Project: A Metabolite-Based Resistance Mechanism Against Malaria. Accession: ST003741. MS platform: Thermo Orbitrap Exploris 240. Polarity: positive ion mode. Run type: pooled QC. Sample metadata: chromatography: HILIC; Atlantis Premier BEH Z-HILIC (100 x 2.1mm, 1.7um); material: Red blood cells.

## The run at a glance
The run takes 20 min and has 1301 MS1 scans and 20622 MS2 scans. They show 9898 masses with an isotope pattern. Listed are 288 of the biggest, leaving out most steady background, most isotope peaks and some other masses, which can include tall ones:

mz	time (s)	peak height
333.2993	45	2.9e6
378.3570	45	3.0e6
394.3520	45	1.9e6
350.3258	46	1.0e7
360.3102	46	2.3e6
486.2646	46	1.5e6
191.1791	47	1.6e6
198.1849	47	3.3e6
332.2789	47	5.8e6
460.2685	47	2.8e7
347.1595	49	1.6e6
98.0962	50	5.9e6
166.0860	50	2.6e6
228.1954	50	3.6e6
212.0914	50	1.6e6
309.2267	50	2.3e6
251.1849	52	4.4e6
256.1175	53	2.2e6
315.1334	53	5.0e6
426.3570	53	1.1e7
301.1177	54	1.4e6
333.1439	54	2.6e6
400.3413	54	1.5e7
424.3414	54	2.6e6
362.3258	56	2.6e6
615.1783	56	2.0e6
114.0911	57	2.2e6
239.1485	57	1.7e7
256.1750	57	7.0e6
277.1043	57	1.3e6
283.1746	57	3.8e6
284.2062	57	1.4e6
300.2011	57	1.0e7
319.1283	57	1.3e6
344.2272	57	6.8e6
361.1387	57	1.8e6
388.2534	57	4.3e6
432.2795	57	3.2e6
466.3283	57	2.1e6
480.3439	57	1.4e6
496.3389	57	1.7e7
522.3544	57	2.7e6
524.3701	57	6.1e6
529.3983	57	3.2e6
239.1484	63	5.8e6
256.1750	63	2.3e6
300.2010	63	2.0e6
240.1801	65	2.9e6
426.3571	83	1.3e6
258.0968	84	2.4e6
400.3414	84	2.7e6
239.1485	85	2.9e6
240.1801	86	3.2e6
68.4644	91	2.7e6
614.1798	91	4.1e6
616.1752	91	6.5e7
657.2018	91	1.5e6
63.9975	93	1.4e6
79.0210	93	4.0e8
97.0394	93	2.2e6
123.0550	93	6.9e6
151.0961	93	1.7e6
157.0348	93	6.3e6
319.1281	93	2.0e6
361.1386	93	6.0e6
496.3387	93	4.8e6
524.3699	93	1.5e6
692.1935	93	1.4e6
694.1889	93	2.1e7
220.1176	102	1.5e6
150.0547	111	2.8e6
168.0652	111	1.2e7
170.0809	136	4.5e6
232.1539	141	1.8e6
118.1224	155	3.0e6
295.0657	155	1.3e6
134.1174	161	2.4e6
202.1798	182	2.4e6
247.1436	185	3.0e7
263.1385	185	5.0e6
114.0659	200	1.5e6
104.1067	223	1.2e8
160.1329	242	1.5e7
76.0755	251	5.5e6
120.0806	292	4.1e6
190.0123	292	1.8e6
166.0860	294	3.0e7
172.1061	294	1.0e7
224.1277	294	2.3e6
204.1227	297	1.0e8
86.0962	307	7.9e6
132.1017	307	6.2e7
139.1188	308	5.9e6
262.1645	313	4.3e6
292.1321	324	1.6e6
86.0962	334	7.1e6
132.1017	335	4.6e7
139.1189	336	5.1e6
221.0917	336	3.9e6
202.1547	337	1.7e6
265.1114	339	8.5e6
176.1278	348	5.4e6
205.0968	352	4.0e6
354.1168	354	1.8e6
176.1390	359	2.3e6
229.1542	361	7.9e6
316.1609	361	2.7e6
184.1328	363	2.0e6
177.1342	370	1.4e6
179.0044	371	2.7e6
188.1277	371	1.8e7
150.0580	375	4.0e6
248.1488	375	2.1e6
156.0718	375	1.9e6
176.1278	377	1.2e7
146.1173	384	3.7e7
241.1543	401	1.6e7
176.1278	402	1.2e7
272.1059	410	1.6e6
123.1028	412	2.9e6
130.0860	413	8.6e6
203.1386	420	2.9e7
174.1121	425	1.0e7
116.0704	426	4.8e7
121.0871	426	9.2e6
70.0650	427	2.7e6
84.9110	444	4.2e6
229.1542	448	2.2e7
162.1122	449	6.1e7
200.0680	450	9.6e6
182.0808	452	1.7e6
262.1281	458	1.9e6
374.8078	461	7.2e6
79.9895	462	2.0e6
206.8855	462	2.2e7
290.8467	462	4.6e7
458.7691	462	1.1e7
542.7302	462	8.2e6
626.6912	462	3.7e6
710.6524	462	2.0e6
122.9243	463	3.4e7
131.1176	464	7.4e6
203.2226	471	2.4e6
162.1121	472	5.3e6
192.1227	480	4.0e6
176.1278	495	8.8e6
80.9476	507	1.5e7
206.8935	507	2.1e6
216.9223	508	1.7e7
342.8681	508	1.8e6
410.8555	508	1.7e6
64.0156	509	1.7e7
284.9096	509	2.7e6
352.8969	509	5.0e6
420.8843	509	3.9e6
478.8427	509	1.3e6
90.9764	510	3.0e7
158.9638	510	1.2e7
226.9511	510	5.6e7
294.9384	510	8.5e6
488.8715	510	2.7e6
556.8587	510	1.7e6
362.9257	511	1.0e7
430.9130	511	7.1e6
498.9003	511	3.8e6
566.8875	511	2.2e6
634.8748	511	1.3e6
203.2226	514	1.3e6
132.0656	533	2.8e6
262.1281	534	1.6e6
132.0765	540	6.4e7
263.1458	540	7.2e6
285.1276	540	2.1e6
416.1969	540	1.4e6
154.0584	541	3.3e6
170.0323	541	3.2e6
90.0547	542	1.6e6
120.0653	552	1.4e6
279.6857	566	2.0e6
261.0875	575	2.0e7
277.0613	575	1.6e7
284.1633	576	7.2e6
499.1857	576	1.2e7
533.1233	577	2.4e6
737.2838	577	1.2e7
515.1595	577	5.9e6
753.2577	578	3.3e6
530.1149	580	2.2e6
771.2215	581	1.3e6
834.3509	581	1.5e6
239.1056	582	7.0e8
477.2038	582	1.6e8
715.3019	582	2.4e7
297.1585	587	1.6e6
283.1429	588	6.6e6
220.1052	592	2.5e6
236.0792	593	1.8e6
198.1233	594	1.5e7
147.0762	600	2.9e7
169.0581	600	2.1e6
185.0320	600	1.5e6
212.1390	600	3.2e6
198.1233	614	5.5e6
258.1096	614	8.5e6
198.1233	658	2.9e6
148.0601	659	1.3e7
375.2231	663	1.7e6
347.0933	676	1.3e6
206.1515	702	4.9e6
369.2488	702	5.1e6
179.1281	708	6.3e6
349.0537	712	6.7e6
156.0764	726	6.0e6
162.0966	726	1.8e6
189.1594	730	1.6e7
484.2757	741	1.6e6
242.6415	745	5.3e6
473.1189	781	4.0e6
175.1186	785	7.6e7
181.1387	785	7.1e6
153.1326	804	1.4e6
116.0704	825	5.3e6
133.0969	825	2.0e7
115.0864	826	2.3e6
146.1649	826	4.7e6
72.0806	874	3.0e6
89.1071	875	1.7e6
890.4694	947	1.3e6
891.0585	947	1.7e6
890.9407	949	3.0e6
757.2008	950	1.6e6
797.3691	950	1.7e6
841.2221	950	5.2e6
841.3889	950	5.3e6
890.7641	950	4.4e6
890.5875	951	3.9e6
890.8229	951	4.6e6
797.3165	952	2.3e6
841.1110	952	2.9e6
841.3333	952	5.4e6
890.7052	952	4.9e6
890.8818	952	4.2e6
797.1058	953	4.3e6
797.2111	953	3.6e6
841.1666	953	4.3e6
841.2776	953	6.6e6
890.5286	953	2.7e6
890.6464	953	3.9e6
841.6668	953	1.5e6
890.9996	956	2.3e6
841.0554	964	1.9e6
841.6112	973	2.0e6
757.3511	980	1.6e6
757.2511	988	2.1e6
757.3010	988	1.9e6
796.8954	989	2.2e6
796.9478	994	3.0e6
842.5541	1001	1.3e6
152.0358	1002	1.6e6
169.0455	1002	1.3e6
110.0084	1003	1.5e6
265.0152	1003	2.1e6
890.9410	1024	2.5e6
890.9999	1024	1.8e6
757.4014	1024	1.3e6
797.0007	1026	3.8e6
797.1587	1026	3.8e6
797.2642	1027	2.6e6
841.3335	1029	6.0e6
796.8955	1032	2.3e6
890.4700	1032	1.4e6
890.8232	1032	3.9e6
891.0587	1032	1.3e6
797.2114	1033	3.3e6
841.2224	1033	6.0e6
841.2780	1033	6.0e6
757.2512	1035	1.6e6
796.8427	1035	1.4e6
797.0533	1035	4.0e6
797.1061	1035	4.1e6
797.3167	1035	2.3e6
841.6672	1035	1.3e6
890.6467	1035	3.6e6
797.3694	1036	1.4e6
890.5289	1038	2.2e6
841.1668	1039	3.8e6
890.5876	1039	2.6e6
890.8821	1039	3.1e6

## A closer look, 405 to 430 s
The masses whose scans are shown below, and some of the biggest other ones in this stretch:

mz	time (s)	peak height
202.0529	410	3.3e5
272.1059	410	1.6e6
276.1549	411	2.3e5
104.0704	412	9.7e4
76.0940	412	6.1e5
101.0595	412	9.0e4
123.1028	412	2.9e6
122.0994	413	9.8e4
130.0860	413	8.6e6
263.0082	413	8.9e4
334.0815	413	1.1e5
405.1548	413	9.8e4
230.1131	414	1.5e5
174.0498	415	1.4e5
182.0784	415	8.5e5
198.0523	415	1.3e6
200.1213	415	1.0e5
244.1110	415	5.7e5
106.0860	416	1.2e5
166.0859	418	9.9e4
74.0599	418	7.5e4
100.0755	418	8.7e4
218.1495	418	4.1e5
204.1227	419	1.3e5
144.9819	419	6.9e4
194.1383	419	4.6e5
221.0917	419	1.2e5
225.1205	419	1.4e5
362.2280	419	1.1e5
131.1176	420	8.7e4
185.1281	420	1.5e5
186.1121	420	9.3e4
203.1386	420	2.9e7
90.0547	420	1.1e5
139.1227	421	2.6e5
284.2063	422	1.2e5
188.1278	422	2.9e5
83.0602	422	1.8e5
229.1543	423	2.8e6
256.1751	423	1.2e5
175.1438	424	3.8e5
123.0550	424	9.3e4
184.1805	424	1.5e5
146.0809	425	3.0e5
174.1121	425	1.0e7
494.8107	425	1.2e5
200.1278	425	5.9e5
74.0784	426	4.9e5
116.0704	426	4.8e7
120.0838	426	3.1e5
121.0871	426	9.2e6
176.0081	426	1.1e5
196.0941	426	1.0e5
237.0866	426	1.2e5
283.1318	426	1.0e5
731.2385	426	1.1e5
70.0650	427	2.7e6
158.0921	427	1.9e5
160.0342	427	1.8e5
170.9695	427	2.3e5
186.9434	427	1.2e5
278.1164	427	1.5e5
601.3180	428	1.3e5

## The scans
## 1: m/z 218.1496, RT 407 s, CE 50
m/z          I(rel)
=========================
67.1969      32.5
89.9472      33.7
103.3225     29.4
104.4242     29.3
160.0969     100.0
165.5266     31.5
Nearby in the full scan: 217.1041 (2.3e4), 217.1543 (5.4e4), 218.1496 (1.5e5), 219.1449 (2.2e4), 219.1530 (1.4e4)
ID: Best ion formula, uncertain: C9H20N3O3+. This scan alone may not settle the call. Some main peaks are unassigned, so the spectrum may be mixed.

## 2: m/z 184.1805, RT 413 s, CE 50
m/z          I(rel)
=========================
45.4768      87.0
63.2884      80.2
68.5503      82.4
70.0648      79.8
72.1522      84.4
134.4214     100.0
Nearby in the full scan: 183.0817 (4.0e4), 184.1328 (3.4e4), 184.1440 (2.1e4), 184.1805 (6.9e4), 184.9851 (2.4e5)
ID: The ion is C10H22N3+. This scan alone may not settle the call. Some main peaks are unassigned, so the spectrum may be mixed.

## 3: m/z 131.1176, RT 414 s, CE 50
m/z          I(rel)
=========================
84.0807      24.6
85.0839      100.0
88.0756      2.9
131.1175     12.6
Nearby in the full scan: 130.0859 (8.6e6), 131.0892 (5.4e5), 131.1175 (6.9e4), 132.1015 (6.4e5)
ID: Ion C6H15N2O+, likely [M+H]+ of C6H14N2O; structure open. Some main peaks are unassigned, so the spectrum may be mixed. The spectrum may be mixed.

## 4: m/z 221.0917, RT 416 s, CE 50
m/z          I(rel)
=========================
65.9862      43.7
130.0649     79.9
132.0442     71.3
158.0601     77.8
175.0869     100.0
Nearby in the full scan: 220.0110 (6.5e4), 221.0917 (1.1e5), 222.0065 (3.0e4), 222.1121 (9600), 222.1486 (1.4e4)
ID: Ion C11H13N2O3+, likely [M+H]+ of C11H12N2O3; structure open. Estimated probability 0.81.
Assigned peaks: 175.0869 C10H11N2O+ (CH2O2 lost) | 158.0601 C10H8NO+ (CH5NO2 lost) | 132.0442 C8H6NO+ (C3H7NO2 lost) | 130.0649 C9H8N+ (C2H5NO3 lost)
Chance of each structure for C11H12N2O3 [M+H]+: Oxindolylalanine, NC(CC1C(=O)Nc2ccccc21)C(=O)O 37% | 2-hydroxy-tryptophan, NC(Cc1c(O)[nH]c2ccccc12)C(=O)O 17% | none of these 46%

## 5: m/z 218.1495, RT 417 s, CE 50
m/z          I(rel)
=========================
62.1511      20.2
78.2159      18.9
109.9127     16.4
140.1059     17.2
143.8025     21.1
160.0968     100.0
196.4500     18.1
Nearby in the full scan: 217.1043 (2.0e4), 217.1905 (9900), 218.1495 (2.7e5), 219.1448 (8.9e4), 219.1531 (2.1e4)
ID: Best ion formula, uncertain: C9H20N3O3+. Estimated probability 0.51.
Assigned peaks: 160.0968 C7H14NO3+ (C2H6N2 lost) | 140.1059 C8H14NO+ (CH6N2O2 lost)

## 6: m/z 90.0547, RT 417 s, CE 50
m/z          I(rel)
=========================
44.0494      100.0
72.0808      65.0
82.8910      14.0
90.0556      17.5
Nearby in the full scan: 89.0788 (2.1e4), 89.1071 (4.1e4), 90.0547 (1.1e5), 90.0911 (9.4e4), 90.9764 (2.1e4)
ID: Ion C3H8NO2+, likely [M+H]+ of C3H7NO2; structure open. Estimated probability 0.78.
Assigned peaks: 90.0556 C3H8NO2+ (precursor) | 44.0494 C2H6N+ (CH2O2 lost)
Chance of each structure for C3H7NO2 [M+H]+: Sarcosine, CNCC(=O)O 14% | none of these 86%

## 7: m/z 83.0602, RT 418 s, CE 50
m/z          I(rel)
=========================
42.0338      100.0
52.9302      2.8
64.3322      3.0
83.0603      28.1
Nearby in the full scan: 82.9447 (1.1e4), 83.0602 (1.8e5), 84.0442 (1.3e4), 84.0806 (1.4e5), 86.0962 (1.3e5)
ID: The ion is C4H7N2+. This scan alone may not settle the call. Estimated probability 0.98.
Assigned peaks: 83.0603 C4H7N2+ (precursor) | 42.0338 C2H4N+ (C2H3N lost)

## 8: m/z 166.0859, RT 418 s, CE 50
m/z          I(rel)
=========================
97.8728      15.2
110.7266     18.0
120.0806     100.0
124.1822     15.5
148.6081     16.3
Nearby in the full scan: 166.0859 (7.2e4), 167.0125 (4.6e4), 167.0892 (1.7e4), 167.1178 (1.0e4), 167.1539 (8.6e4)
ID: Ion C9H12NO2+, likely [M+H]+ of C9H11NO2; structure open. This scan alone may not settle the call. Estimated probability 0.78.
Assigned peaks: 120.0806 C8H10N+ (CH2O2 lost)
Chance of each structure for C9H11NO2 [M+H]+: Phenylalanine, NC(Cc1ccccc1)C(=O)O 13% | none of these 87%

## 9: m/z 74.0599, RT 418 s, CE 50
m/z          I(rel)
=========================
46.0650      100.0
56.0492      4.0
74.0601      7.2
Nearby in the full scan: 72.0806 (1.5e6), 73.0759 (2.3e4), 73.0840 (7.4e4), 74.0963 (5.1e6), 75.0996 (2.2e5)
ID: Tentatively Dimethylformamide, CN(C)C=O (C3H7NO, [M+H]+). Estimated probability 0.53. The spectrum may be mixed.
Assigned peaks: 74.0601 C3H8NO+ (precursor) | 56.0492 C3H6N+ (H2O lost) | 46.0650 C2H8N+ (CO lost)
Chance of each structure for C3H7NO [M+H]+: Dimethylformamide, CN(C)C=O 53% | N-Methylacetamide, CNC(C)=O 13% | Aminoacetone, CC(=O)CN 4% | Propanamide, CCC(N)=O 3% | none of these 27%

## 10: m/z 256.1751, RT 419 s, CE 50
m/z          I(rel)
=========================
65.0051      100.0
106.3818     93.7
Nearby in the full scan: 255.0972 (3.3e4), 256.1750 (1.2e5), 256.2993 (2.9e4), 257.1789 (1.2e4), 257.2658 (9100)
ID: Best ion formula, uncertain: C10H26NO6+. Another ion of the same compound would help confirm this. Some main peaks are unassigned, so the spectrum may be mixed.

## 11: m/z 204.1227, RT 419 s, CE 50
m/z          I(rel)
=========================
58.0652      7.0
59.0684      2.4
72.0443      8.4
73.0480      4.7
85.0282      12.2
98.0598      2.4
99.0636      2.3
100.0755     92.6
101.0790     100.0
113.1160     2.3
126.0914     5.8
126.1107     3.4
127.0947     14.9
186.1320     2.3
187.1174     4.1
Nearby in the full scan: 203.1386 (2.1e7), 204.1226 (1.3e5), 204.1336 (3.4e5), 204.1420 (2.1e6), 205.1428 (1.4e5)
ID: The ion is C9H18NO4+. The spectrum may be mixed.

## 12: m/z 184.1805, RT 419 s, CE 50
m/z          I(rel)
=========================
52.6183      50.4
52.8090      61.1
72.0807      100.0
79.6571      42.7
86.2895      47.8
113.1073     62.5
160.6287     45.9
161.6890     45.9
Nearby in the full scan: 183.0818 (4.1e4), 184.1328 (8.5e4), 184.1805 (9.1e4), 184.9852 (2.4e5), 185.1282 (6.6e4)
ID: The ion is C10H22N3+. The spectrum may be mixed.

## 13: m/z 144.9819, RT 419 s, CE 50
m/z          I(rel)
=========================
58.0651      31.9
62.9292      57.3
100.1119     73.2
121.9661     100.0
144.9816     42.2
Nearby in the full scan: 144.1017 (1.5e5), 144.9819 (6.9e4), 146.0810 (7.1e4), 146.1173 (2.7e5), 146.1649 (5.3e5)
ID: Reads as inorganic or metal-containing ion. This scan alone may not settle the call. Estimated probability 0.78. The spectrum may be mixed.

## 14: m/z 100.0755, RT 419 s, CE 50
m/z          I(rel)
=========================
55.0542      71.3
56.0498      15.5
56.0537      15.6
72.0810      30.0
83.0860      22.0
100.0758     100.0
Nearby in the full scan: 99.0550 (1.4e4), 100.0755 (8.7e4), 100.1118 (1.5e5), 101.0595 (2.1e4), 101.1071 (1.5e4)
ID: The ion is C5H10NO+. Estimated probability 1.00.
Assigned peaks: 100.0758 C5H10NO+ (precursor) | 72.0810 C4H10N+ (CO lost) | 56.0498 C3H6N+ (C2H4O lost) | 55.0542 C4H7+ (CH3NO lost)
Chance of each structure for C5H9NO [M+H]+: alpha-Valerolactam, CCCC1NC1=O 15% | none of these 85%

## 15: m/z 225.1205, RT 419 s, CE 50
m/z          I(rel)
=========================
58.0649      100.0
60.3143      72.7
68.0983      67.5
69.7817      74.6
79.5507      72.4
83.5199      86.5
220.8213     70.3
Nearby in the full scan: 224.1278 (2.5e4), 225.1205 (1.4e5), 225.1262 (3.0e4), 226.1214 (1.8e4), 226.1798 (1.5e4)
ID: The ion is C9H18N2NaO3+. Another ion of the same compound would help confirm this. Some main peaks are unassigned, so the spectrum may be mixed.

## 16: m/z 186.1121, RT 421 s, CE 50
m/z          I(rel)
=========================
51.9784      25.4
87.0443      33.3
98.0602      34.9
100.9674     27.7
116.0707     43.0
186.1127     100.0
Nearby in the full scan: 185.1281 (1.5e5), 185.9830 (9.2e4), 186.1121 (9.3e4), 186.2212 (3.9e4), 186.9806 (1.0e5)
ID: Ion C9H16NO3+, likely [M+H]+ of C9H15NO3; structure open. Estimated probability 0.80. The spectrum may be mixed.
Assigned peaks: 186.1127 C9H16NO3+ (precursor) | 116.0707 C5H10NO2+ (C4H6O lost) | 98.0602 C5H8NO+ (C4H8O2 lost) | 87.0443 C4H7O2+ (C5H9NO lost)

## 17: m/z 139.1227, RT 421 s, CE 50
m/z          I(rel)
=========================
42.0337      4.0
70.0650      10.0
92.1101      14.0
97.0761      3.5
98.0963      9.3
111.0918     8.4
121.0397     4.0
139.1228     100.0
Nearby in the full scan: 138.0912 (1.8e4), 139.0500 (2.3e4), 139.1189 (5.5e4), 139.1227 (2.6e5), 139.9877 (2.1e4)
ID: The ion is C8H15N2+. Estimated probability 1.00.
Assigned peaks: 139.1228 C8H15N2+ (precursor) | 111.0918 C6H11N2+ (C2H4 lost) | 98.0963 C6H12N+ (C2H3N lost) | 97.0761 C5H9N2+ (C3H6 lost) | 70.0650 C4H8N+ (C4H7N lost) | 42.0337 C2H4N+ (C6H11N lost)

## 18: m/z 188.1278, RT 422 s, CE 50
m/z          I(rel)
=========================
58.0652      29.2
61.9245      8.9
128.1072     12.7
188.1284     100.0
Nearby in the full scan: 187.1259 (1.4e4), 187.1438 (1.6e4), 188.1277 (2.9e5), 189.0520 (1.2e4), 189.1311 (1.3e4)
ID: Ion C9H18NO3+, likely [M+H]+ of C9H17NO3; structure open. Estimated probability 0.89.
Assigned peaks: 188.1284 C9H18NO3+ (precursor) | 128.1072 C7H14NO+ (C2H4O2 lost) | 58.0652 C3H8N+ (C6H10O3 lost)

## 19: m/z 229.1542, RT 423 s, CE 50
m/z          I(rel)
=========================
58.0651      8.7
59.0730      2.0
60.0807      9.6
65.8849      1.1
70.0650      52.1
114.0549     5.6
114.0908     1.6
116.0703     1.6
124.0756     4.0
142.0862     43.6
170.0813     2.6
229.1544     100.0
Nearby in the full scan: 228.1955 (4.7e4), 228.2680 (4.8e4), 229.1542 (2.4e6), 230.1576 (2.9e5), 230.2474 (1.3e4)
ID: Likely Tmap, CC(C(=O)N1CCCC1C(=O)[O-])[N+](C)(C)C (C11H21N2O3, [M]+). Estimated probability 0.70. Likely class: Carboxylic acids and derivatives.
Assigned peaks: 229.1544 C11H21N2O3+ (precursor) | 170.0813 C8H12NO3+ (C3H9N lost) | 142.0862 C7H12NO2+ (C4H9NO lost) | 124.0756 C7H10NO+ (C4H11NO2 lost) | 114.0549 C5H8NO2+ (C6H13NO lost) | 70.0650 C4H8N+ pyrrolinium (proline/pyrrolidine immonium) | 60.0807 C3H10N+ protonated trimethylamine | 58.0651 C3H8N+ (C8H13NO3 lost)
Chance of each structure for C11H20N2O3 [M]+: Tmap, CC(C(=O)N1CCCC1C(=O)[O-])[N+](C)(C)C 70% | none of these 30%

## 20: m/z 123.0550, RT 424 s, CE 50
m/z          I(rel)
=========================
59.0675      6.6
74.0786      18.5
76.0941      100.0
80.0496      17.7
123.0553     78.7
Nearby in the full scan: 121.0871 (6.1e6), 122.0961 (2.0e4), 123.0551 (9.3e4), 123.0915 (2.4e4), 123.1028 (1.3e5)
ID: Best ion formula, uncertain: C6H7N2O+. May be an in-source fragment. Some main peaks are unassigned, so the spectrum may be mixed. The spectrum may be mixed.

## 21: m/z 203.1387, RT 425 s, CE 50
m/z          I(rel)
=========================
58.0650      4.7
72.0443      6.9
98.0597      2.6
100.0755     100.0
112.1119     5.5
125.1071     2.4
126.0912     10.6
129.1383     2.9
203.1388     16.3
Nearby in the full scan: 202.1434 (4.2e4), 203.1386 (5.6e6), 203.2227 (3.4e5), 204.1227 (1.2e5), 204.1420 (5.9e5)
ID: Tentatively N-Acetylisoputreanine, CC(=O)NCCCNCCCC(=O)O (C9H18N2O3, [M+H]+). Estimated probability 0.68. Likely class: Carboxylic acids and derivatives.
Assigned peaks: 203.1388 C9H19N2O3+ (precursor) | 126.0912 C7H12NO+ (C2H7NO2 lost) | 112.1119 C7H14N+ (C2H5NO3 lost) | 100.0755 C5H10NO+ (C4H9NO2 lost) | 72.0443 C3H6NO+ (C6H13NO2 lost) | 58.0650 C3H8N+ (C6H11NO3 lost)
Chance of each structure for C9H18N2O3 [M+H]+: N-Acetylisoputreanine, CC(=O)NCCCNCCCC(=O)O 68% | none of these 32%

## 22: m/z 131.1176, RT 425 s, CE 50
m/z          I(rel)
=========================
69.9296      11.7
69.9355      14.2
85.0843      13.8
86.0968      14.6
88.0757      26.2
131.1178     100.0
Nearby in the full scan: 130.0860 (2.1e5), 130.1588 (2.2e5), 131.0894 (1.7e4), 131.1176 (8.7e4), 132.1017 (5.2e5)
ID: Ion C6H15N2O+, likely [M+H]+ of C6H14N2O; structure open. Estimated probability 0.81.
Assigned peaks: 131.1178 C6H15N2O+ (precursor) | 88.0757 C4H10NO+ (C2H5N lost) | 86.0968 C5H12N+ (CH3NO lost)
Chance of each structure for C6H14N2O [M+H]+: isoleucinamide, CCC(C)C(N)C(N)=O 11% | CC(C)CC(N)C(N)=O 5% | 2-[2-aminoprop-2-enyl(methyl)amino]ethanol, C=C(N)CN(C)CCO 3% | none of these 81%

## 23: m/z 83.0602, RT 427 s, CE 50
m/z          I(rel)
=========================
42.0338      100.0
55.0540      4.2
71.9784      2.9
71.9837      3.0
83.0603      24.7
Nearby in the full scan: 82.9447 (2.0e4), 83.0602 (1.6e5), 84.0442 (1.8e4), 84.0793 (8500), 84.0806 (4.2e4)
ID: The ion is C4H7N2+. Estimated probability 1.00.
Assigned peaks: 83.0603 C4H7N2+ (precursor) | 42.0338 C2H4N+ (C2H3N lost)

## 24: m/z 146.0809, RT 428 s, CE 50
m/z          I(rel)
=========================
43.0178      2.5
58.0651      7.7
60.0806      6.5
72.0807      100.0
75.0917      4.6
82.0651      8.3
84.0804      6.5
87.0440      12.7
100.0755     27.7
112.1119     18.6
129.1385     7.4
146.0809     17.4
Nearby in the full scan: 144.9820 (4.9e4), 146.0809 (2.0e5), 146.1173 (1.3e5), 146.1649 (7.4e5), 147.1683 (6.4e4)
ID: Ion C6H12NO3+, likely [M+H]+ of C6H11NO3; structure open. Estimated probability 0.94. Likely class: Carboxylic acids and derivatives.
Assigned peaks: 146.0809 C6H12NO3+ (precursor) | 100.0755 C5H10NO+ (CH2O2 lost) | 87.0440 C4H7O2+ (C2H5NO lost) | 84.0804 C5H10N+ (CH2O3 lost) | 82.0651 C5H8N+ (CH2O2 + H2O lost) | 72.0807 C4H10N+ (C2H2O3 lost) | 60.0806 C3H10N+ (C3H2O3 lost) | 58.0651 C3H8N+ (C3H4O3 lost)

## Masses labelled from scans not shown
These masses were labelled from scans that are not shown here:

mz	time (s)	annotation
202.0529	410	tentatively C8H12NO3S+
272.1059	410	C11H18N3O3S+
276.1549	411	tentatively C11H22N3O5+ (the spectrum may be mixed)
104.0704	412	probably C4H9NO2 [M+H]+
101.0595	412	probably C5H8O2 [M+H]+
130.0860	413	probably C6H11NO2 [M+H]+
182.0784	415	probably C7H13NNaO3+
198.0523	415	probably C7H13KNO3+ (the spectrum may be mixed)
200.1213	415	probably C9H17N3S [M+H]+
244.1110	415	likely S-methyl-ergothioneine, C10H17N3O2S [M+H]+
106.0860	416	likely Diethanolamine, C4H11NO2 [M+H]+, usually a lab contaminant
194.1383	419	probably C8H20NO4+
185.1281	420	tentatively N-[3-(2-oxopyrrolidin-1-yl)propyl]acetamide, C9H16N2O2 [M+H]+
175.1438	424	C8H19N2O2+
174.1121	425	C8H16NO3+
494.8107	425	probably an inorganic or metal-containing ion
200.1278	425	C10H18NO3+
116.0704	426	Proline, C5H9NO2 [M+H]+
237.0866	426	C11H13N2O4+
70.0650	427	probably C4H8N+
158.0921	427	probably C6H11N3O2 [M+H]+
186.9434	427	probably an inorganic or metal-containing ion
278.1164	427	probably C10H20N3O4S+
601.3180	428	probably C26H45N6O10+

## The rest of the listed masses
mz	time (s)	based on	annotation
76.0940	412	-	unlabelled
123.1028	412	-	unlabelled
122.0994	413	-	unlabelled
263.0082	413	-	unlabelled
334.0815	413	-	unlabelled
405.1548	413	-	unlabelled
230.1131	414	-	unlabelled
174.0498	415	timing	probably [M+2Na-H]+ of the molecule that gives 130.0860 (C6H11NO2)
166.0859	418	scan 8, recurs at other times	probably C9H11NO2 [M+H]+ (perhaps background, or a peak's tail)
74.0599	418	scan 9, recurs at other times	tentatively Dimethylformamide, C3H7NO [M+H]+ (the spectrum may be mixed), usually a lab contaminant (perhaps background, or a peak's tail)
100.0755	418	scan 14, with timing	C5H10NO+, probably an in-source fragment of the molecule that gives 203.1386 (tentatively N-Acetylisoputreanine)
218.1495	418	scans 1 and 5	tentatively C9H20N3O3+ (the spectrum may be mixed)
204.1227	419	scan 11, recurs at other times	probably C9H18NO4+ (the spectrum may be mixed) (perhaps background, or a peak's tail)
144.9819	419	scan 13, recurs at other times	probably an inorganic or metal-containing ion (perhaps background, or a peak's tail)
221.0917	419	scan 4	probably C11H12N2O3 [M+H]+
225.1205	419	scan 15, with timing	probably [M+Na]+ of the molecule that gives 203.1386 (tentatively N-Acetylisoputreanine)
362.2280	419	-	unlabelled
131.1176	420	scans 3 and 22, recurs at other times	probably C6H14N2O [M+H]+ (the spectrum may be mixed) (perhaps background, or a peak's tail)
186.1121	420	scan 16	probably C9H15NO3 [M+H]+ (the spectrum may be mixed)
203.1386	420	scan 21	tentatively N-Acetylisoputreanine, C9H18N2O3 [M+H]+
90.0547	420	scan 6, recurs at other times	probably C3H7NO2 [M+H]+ (perhaps background, or a peak's tail)
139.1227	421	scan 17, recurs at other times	C8H15N2+ (perhaps background, or a peak's tail)
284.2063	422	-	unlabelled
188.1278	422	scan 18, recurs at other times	probably C9H17NO3 [M+H]+ (perhaps background, or a peak's tail)
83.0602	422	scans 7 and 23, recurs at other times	probably C4H7N2+ (perhaps background, or a peak's tail)
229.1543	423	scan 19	likely Tmap, C11H21N2O3 [M]+
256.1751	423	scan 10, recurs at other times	tentatively C10H26NO6+ (the spectrum may be mixed) (perhaps background, or a peak's tail)
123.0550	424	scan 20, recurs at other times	tentatively C6H7N2O+ (the spectrum may be mixed) (perhaps background, or a peak's tail)
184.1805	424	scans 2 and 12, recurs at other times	probably C10H22N3+ (the spectrum may be mixed) (perhaps background, or a peak's tail)
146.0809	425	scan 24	probably C6H11NO3 [M+H]+
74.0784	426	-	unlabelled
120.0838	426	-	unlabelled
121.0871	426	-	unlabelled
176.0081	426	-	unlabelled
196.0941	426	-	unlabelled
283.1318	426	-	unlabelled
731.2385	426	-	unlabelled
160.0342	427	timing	probably [M+2Na-H]+ of the molecule that gives 116.0704 (Proline)
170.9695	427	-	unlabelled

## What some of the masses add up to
- At 413 s, 2 masses probably come from one molecule, C6H11NO2: 130.0860 [M+H]+ and 174.0498 [M+2Na-H]+.
- At 420 s, 3 masses probably come from one molecule, tentatively N-Acetylisoputreanine (C9H18N2O3): 203.1386 [M+H]+, 225.1205 [M+Na]+ and 100.0755 fragment.
- At 426 s, 2 masses probably come from one molecule, Proline (C5H9NO2): 116.0704 [M+H]+ and 160.0342 [M+2Na-H]+.